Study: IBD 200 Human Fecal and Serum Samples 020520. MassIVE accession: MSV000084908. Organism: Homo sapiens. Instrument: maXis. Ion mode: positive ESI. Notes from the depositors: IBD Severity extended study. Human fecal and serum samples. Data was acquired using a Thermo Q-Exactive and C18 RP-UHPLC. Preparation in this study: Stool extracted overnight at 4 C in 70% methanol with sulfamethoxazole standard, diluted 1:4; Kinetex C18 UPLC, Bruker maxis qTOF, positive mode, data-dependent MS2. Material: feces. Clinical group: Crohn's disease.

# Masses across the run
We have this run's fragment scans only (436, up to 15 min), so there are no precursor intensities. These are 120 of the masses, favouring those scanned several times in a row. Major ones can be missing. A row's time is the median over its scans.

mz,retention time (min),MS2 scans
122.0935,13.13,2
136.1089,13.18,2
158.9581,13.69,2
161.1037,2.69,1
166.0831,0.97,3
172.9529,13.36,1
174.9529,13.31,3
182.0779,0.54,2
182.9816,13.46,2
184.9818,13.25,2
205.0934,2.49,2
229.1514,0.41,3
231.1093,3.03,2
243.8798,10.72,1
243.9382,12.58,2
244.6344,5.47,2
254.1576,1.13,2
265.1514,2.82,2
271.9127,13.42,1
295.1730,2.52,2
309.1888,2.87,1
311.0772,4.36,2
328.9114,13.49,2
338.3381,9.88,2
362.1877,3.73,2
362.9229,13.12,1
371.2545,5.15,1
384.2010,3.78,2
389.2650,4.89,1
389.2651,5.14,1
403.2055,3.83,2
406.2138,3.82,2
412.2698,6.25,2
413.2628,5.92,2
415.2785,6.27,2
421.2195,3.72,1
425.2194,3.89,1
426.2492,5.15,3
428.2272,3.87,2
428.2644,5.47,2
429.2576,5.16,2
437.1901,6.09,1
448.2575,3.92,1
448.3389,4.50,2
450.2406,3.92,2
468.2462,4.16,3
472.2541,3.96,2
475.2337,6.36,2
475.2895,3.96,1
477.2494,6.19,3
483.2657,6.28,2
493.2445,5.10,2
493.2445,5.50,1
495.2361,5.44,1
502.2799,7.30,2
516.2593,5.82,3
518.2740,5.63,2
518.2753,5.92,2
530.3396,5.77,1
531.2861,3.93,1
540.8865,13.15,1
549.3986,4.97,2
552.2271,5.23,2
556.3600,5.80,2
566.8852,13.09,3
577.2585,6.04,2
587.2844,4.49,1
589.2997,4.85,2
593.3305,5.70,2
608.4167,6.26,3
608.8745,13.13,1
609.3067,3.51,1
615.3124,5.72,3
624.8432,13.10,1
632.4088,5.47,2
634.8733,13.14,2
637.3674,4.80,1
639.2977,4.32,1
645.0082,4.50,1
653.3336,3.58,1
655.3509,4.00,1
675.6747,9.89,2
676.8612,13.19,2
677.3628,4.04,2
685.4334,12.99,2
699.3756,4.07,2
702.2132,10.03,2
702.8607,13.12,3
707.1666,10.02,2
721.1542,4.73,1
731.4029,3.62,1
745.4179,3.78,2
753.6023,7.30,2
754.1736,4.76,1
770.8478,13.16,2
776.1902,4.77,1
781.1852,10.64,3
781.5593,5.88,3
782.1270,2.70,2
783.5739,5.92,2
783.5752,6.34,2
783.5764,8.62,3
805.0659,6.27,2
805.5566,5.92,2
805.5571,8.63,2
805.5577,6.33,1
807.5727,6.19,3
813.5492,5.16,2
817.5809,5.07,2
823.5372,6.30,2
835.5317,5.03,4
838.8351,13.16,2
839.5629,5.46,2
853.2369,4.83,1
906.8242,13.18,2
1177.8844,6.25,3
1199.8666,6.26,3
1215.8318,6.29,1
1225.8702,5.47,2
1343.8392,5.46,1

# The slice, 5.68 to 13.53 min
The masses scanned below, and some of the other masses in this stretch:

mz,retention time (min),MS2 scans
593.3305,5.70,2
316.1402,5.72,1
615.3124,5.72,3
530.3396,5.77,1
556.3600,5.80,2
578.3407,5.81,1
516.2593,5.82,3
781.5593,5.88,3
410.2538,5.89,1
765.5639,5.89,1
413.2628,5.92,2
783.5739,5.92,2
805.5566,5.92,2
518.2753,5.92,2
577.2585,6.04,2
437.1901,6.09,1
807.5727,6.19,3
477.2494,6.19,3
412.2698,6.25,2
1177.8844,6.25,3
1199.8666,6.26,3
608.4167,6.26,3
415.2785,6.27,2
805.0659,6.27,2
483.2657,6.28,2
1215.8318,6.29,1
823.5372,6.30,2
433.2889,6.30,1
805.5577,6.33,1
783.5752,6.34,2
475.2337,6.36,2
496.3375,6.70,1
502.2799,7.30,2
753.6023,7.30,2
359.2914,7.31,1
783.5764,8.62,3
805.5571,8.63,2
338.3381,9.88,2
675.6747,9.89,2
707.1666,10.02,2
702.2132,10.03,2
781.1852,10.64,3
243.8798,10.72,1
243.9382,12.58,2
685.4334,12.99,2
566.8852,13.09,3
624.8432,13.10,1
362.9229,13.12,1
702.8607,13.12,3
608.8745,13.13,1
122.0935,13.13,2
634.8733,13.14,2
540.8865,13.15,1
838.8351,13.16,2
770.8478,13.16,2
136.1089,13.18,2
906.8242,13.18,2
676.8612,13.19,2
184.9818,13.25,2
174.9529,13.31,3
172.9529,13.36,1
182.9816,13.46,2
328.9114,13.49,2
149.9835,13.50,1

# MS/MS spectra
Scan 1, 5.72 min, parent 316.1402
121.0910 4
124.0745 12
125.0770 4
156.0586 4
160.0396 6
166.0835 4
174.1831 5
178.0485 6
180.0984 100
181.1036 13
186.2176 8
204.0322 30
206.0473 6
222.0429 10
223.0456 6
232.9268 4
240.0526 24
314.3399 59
Reads as calcium adduct ion (CaC13H26NO5+). Confidence 0.51.

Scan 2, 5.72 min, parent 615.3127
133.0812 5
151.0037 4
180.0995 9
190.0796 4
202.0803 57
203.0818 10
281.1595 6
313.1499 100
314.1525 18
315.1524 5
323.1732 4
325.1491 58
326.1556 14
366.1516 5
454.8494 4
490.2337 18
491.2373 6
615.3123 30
Tentatively Urobilinogen, CCC1=C(C)C(Cc2[nH]c(Cc3[nH]c(CC4NC(=O)C(C)=C4CC)c(C)c3CCC(=O)O)c(CCC(=O)O)c2C)NC1=O (C33H44N4O6, [M+Na]+). Confidence 0.55. Class: Tetrapyrroles and derivatives.
Structure candidates for C33H44N4O6 [M+Na]+, most likely first:
  Urobilinogen, CCC1=C(C)C(Cc2[nH]c(Cc3[nH]c(CC4NC(=O)C(C)=C4CC)c(C)c3CCC(=O)O)c(CCC(=O)O)c2C)NC1=O: 55%
  CCC1=C(C)C(Cc2[nH]c(Cc3[nH]c(CC4NC(=O)C(CC)=C4C)c(C)c3CCC(=O)O)c(CCC(=O)O)c2C)NC1=O: 16%
  other: 29%

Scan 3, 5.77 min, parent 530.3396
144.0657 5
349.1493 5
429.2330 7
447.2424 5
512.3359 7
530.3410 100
C29H49NNaO6+; most likely C29H49NO6 as [M+Na]+. No structure assigned. Another ion of the same compound would help confirm this. Confidence 0.73.

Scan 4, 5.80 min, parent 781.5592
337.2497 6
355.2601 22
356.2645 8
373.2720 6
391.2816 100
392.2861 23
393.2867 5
Ion formula C48H77O8+; adduct and structure open. Confidence 0.93. Class: Steroids and steroid derivatives.

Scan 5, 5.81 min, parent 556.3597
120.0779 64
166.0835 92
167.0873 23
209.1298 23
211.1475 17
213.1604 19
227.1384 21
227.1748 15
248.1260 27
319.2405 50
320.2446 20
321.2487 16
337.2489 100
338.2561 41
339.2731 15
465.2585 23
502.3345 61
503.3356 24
C33H49NO6, [M+H]+: Phe-CA or an isomer (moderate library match). CC(CCC(=O)NC(Cc1ccccc1)C(=O)O)C1CCC2C3C(O)CC4CC(O)CCC4(C)C3CC(O)C12C

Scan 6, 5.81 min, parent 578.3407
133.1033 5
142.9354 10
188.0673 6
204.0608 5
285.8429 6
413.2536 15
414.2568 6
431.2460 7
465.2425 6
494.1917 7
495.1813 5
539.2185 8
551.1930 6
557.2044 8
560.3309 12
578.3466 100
Elutes with scan 5, and the two masses fit one molecule, C33H49NO6, as [M+H]+ there and [M+Na]+ here. Precursor loses H2O to 560.3309. Phe-CA, CC(CCC(=O)NC(Cc1ccccc1)C(=O)O)C1CCC2C3C(O)CC4CC(O)CCC4(C)C3CC(O)C12C or a close isomer (C33H49NO6, [M+Na]+). Confidence 0.93. Class: Steroids and steroid derivatives. A better scan would help confirm this.
Structure candidates for C33H49NO6 [M+Na]+, most likely first:
  Phe-CA, CC(CCC(=O)NC(Cc1ccccc1)C(=O)O)C1CCC2C3C(O)CC4CC(O)CCC4(C)C3CC(O)C12C: 24%
  other: 76%

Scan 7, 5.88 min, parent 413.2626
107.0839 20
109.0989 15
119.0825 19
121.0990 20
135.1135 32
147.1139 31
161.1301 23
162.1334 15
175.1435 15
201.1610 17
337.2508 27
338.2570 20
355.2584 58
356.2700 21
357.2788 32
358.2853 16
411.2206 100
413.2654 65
Ion formula C24H38NaO4+; adduct and structure open. Confidence 1.00. Class: Steroids and steroid derivatives.

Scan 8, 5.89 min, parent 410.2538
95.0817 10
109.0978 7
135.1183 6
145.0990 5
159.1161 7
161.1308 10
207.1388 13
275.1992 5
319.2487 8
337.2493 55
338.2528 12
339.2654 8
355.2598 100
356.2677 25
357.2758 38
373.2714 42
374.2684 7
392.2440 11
Precursor loses H2O to 392.2440. Small ions: 135.1183 C10H15+.

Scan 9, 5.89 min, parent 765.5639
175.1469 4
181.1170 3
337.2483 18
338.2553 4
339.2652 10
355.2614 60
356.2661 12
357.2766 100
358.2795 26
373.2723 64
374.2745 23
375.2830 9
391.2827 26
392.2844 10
Tentative composition C48H77O7+. Confidence 0.76.

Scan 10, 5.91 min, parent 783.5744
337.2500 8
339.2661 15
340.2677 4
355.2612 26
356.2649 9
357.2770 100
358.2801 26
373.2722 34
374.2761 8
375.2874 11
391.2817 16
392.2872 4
Tentatively CC(CCC(=O)O)C1CCC2C3C(O)CC4CC(OC(=O)CCC(C)C5CCC6C7C(O)CC8CC(O)CCC8(C)C7CC(O)C56C)CCC4(C)C3CCC12C or a related isomer (C48H78O8, [M+H]+). Confidence 0.51.
Structure candidates for C48H78O8 [M+H]+, most likely first:
  CC(CCC(=O)O)C1CCC2C3C(O)CC4CC(OC(=O)CCC(C)C5CCC6C7C(O)CC8CC(O)CCC8(C)C7CC(O)C56C)CCC4(C)C3CCC12C: 38%
  CC(CCC(=O)OC1CCC2(C)C(C1)CC(O)C1C2CC(O)C2(C)C(C(C)CCC(=O)O)CCC12)C1CCC2C3CCC4CC(O)CCC4(C)C3CC(O)C12C: 10%
  CC(CCC(=O)OC1CCC2(C)C(C1)CC(O)C1C2CC(O)C2(C)C(C(C)CCC(=O)O)CCC12)C1CCC2C3C(O)CC4CC(O)CCC4(C)C3CCC12C: 7%
  other: 45%

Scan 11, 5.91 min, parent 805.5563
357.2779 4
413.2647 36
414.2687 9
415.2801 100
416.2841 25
Appears at about the same time as scan 10, and together they fit one molecule, C48H78O8, as [M+H]+ there and [M+Na]+ here. That would make the ion C48H78NaO8+.
Structure candidates for C48H78O8 [M+Na]+, most likely first:
  CC(CCC(=O)OC1CCC2(C)C(C1)CC(O)C1C2CC(O)C2(C)C(C(C)CCC(=O)O)CCC12)C1CCC2C3CCC4CC(O)CCC4(C)C3CC(O)C12C: 13%
  CC(CCC(=O)OC1CCC2(C)C(C1)CC(O)C1C2CC(O)C2(C)C(C(C)CCC(=O)O)CCC12)C1CCC2C3C(O)CC4CC(O)CCC4(C)C3CCC12C: 11%
  other: 76%

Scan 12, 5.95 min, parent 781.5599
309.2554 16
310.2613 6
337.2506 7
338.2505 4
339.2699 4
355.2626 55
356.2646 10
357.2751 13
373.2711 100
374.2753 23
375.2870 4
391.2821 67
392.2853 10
Ion formula C48H77O8+; adduct and structure open. Confidence 1.00. Class: Steroids and steroid derivatives.

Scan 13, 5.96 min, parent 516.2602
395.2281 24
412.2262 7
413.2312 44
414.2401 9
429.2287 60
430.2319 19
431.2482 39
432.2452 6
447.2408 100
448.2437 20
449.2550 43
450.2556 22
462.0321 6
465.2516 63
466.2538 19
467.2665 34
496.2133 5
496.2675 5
Tentative formulas, best first: C25H42NO8S+ 0.20.

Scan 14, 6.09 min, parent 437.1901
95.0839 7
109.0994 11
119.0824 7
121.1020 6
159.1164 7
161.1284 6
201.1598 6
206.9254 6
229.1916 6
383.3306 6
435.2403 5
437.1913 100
Tentative composition C24H30NaO6+. A better scan would help confirm this. Confidence 0.87.

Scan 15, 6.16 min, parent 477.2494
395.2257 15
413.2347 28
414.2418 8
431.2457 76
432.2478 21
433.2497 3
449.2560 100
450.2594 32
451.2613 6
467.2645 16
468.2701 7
Precursor loses CO to 449.2560, CH2O2 to 431.2457, CH2O2 + H2O to 413.2347.

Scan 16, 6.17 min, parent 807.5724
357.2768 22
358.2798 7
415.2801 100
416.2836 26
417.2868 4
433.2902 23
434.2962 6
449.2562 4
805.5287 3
Ion formula C48H80NaO8+; adduct and structure open. Confidence 0.97. Class: Steroids and steroid derivatives.

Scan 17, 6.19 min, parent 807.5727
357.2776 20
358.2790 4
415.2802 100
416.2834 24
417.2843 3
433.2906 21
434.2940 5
Ion formula C48H80NaO8+; adduct and structure open. Confidence 0.97. Class: Steroids and steroid derivatives.

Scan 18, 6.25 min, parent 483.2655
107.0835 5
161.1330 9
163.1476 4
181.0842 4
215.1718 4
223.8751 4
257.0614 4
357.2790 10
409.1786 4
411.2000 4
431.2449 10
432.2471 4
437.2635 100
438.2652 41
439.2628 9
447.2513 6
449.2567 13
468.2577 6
Precursor loses CH2O2 to 437.2635. Tentative formulas, best first: C28H39N2O3S+ 0.41.

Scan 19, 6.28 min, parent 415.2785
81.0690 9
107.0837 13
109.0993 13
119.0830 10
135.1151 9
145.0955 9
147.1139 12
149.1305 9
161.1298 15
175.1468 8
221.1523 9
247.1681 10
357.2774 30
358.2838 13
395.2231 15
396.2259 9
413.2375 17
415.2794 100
ChenoDeoxyCholic acid, CC(CCC(=O)O)C1CCC2C3C(O)CC4CC(O)CCC4(C)C3CCC12C or a close isomer (C24H40O4, [M+Na]+). Confidence 0.90.

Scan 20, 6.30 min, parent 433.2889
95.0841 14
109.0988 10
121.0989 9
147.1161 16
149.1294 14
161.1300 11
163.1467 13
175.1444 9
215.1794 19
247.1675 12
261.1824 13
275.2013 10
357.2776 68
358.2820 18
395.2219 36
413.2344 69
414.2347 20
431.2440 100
Tentative composition C24H42NaO5+. Another ion of the same compound would help confirm this.

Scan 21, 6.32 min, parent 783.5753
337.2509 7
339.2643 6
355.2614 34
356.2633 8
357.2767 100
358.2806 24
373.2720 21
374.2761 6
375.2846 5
Tentatively CC(CCC(=O)O)C1CCC2C3C(O)CC4CC(OC(=O)CCC(C)C5CCC6C7C(O)CC8CC(O)CCC8(C)C7CC(O)C56C)CCC4(C)C3CCC12C or a related isomer (C48H78O8, [M+H]+). Confidence 0.52.
Structure candidates for C48H78O8 [M+H]+, most likely first:
  CC(CCC(=O)O)C1CCC2C3C(O)CC4CC(OC(=O)CCC(C)C5CCC6C7C(O)CC8CC(O)CCC8(C)C7CC(O)C56C)CCC4(C)C3CCC12C: 38%
  CC(CCC(=O)OC1CCC2(C)C(C1)CC(O)C1C2CC(O)C2(C)C(C(C)CCC(=O)O)CCC12)C1CCC2C3CCC4CC(O)CCC4(C)C3CC(O)C12C: 10%
  CC(CCC(=O)OC1CCC2(C)C(C1)CC(O)C1C2CC(O)C2(C)C(C(C)CCC(=O)O)CCC12)C1CCC2C3C(O)CC4CC(O)CCC4(C)C3CCC12C: 7%
  other: 45%

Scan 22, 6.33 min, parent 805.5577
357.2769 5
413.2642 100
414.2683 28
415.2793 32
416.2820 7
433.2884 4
Elutes with scan 21, and the two masses fit one molecule, C48H78O8, as [M+H]+ there and [M+Na]+ here. Tentatively CC(CCC(=O)O)C1CCC2C3C(O)CC4CC(OC(=O)CCC(C)C5CCC6C7C(O)CC8CC(O)CCC8(C)C7CC(O)C56C)CCC4(C)C3CCC12C or a related isomer (C48H78O8, [M+Na]+). Another ion of the same compound would help confirm this. Confidence 0.51.

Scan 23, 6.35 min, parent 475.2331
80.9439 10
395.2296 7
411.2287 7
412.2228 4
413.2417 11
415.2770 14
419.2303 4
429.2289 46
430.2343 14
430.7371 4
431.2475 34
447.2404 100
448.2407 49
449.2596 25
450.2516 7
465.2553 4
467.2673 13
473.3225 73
Precursor loses CO to 447.2404, CO2 to 431.2475, CH2O2 to 429.2289.

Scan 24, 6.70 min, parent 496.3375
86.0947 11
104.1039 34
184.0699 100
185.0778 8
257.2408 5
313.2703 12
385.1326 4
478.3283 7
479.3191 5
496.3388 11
Ion formula C24H51NO7P+; adduct and structure open. A better scan would help confirm this.

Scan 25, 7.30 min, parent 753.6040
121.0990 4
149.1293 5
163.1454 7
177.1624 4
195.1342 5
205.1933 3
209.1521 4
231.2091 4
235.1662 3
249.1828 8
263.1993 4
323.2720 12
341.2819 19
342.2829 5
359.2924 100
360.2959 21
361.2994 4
Ion formula C48H81O6+; adduct and structure open. Confidence 1.00. Class: Steroids and steroid derivatives.

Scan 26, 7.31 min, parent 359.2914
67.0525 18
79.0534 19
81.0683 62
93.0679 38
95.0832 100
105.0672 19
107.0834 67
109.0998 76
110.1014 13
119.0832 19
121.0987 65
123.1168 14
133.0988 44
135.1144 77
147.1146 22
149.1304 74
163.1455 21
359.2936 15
Ion formula C24H39O2+; adduct and structure open. A better scan would help confirm this. Much of the strong signal is not assigned to this ion.

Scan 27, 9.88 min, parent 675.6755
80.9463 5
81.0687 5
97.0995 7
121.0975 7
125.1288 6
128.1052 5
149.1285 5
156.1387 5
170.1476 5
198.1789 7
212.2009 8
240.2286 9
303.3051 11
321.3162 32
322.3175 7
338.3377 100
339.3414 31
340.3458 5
Ion formula C44H87N2O2+; adduct and structure open. Confidence 0.99.

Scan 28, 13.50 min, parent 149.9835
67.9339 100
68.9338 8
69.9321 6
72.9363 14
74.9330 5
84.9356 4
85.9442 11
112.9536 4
Reads as inorganic or metal-containing ion. Confidence 0.80.

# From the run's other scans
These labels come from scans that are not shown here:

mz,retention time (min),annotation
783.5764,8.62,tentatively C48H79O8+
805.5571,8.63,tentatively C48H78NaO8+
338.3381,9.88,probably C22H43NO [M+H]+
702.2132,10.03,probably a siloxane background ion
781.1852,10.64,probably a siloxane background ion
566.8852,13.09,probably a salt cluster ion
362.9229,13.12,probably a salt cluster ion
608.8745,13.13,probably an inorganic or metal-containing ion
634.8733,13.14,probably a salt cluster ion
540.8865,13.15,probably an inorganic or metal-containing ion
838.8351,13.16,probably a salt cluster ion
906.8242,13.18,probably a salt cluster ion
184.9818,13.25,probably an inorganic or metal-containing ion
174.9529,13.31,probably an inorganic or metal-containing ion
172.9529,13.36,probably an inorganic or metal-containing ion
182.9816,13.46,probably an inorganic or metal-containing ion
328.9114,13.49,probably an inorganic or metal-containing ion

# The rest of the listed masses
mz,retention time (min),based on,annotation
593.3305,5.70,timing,probably [M+H]+ of the molecule that gives 615.3124 (tentatively Urobilinogen)
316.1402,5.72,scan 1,probably a calcium adduct ion
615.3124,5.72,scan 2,"tentatively Urobilinogen, C33H44N4O6 [M+Na]+"
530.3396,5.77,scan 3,probably C29H49NO6 [M+Na]+
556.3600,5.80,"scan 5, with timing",probably [M+H]+ of the molecule that gives 578.3407 (likely Phe-CA or an isomer)
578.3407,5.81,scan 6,"likely Phe-CA or an isomer, C33H49NO6 [M+Na]+"
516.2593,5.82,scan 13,unlabelled
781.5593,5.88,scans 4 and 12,C48H77O8+
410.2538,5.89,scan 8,unlabelled
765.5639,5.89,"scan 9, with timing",probably [M+H-H2O]+ of the molecule that gives 783.5739 (C48H78O8)
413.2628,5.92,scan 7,C24H38NaO4+
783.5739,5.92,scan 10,"tentatively CC(CCC(=O)O)C1CCC2C3C(O)CC4CC(OC(=O)CCC(C)C5CCC6C7C(O)CC8CC(O)CCC8(C)C7CC(O)C56C)CCC4(C)C3CCC12C or an isomer, C48H78O8 [M+H]+"
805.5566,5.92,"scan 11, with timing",probably [M+Na]+ of the molecule that gives 783.5739 (C48H78O8)
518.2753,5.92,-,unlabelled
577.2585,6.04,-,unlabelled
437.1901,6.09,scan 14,tentatively C24H30NaO6+
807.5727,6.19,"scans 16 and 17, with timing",probably [2M+Na]+ of the molecule that gives 415.2785 (ChenoDeoxyCholic acid or an isomer)
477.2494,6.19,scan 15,unlabelled
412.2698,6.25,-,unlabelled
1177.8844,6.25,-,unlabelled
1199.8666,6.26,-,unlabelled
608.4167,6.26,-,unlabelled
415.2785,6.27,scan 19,"ChenoDeoxyCholic acid or an isomer, C24H40O4 [M+Na]+"
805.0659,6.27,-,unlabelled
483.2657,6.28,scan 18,unlabelled
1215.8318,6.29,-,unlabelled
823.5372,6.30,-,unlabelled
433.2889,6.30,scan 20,tentatively C24H42NaO5+
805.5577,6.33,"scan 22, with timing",probably [M+Na]+ of the molecule that gives 783.5752 (C48H78O8)
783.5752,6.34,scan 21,"tentatively CC(CCC(=O)O)C1CCC2C3C(O)CC4CC(OC(=O)CCC(C)C5CCC6C7C(O)CC8CC(O)CCC8(C)C7CC(O)C56C)CCC4(C)C3CCC12C or an isomer, C48H78O8 [M+H]+"
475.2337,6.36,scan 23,unlabelled
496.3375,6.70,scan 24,probably C24H51NO7P+
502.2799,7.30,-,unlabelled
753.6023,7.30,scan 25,C48H81O6+
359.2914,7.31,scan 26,probably C24H39O2+ (the spectrum may be mixed)
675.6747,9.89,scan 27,C44H87N2O2+
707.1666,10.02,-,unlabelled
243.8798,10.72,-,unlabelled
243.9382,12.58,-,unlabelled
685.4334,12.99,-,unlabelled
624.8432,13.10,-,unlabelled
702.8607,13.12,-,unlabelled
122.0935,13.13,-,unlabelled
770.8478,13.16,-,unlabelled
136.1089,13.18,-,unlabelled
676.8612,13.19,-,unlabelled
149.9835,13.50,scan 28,probably an inorganic or metal-containing ion

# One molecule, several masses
- At 5.72 min, 2 masses probably come from one molecule, tentatively Urobilinogen (C33H44N4O6): 615.3124 [M+Na]+ and 593.3305 [M+H]+.
- At 5.81 min, 2 masses probably come from one molecule, likely Phe-CA or an isomer (C33H49NO6): 578.3407 [M+Na]+ and 556.3600 [M+H]+.
- At 5.92 min, 3 masses probably come from one molecule, tentatively CC(CCC(=O)O)C1CCC2C3C(O)CC4CC(OC(=O)CCC(C)C5CCC6C7C(O)CC8CC(O)CCC8(C)C7CC(O)C56C)CCC4(C)C3CCC12C or an isomer (C48H78O8): 783.5739 [M+H]+, 805.5566 [M+Na]+ and 765.5639 [M+H-H2O]+.
- At 6.27 min, 2 masses probably come from one molecule, ChenoDeoxyCholic acid or an isomer (C24H40O4): 415.2785 [M+Na]+ and 807.5727 [2M+Na]+.
- At 6.34 min, 2 masses probably come from one molecule, tentatively CC(CCC(=O)O)C1CCC2C3C(O)CC4CC(OC(=O)CCC(C)C5CCC6C7C(O)CC8CC(O)CCC8(C)C7CC(O)C56C)CCC4(C)C3CCC12C or an isomer (C48H78O8): 783.5752 [M+H]+ and 805.5577 [M+Na]+.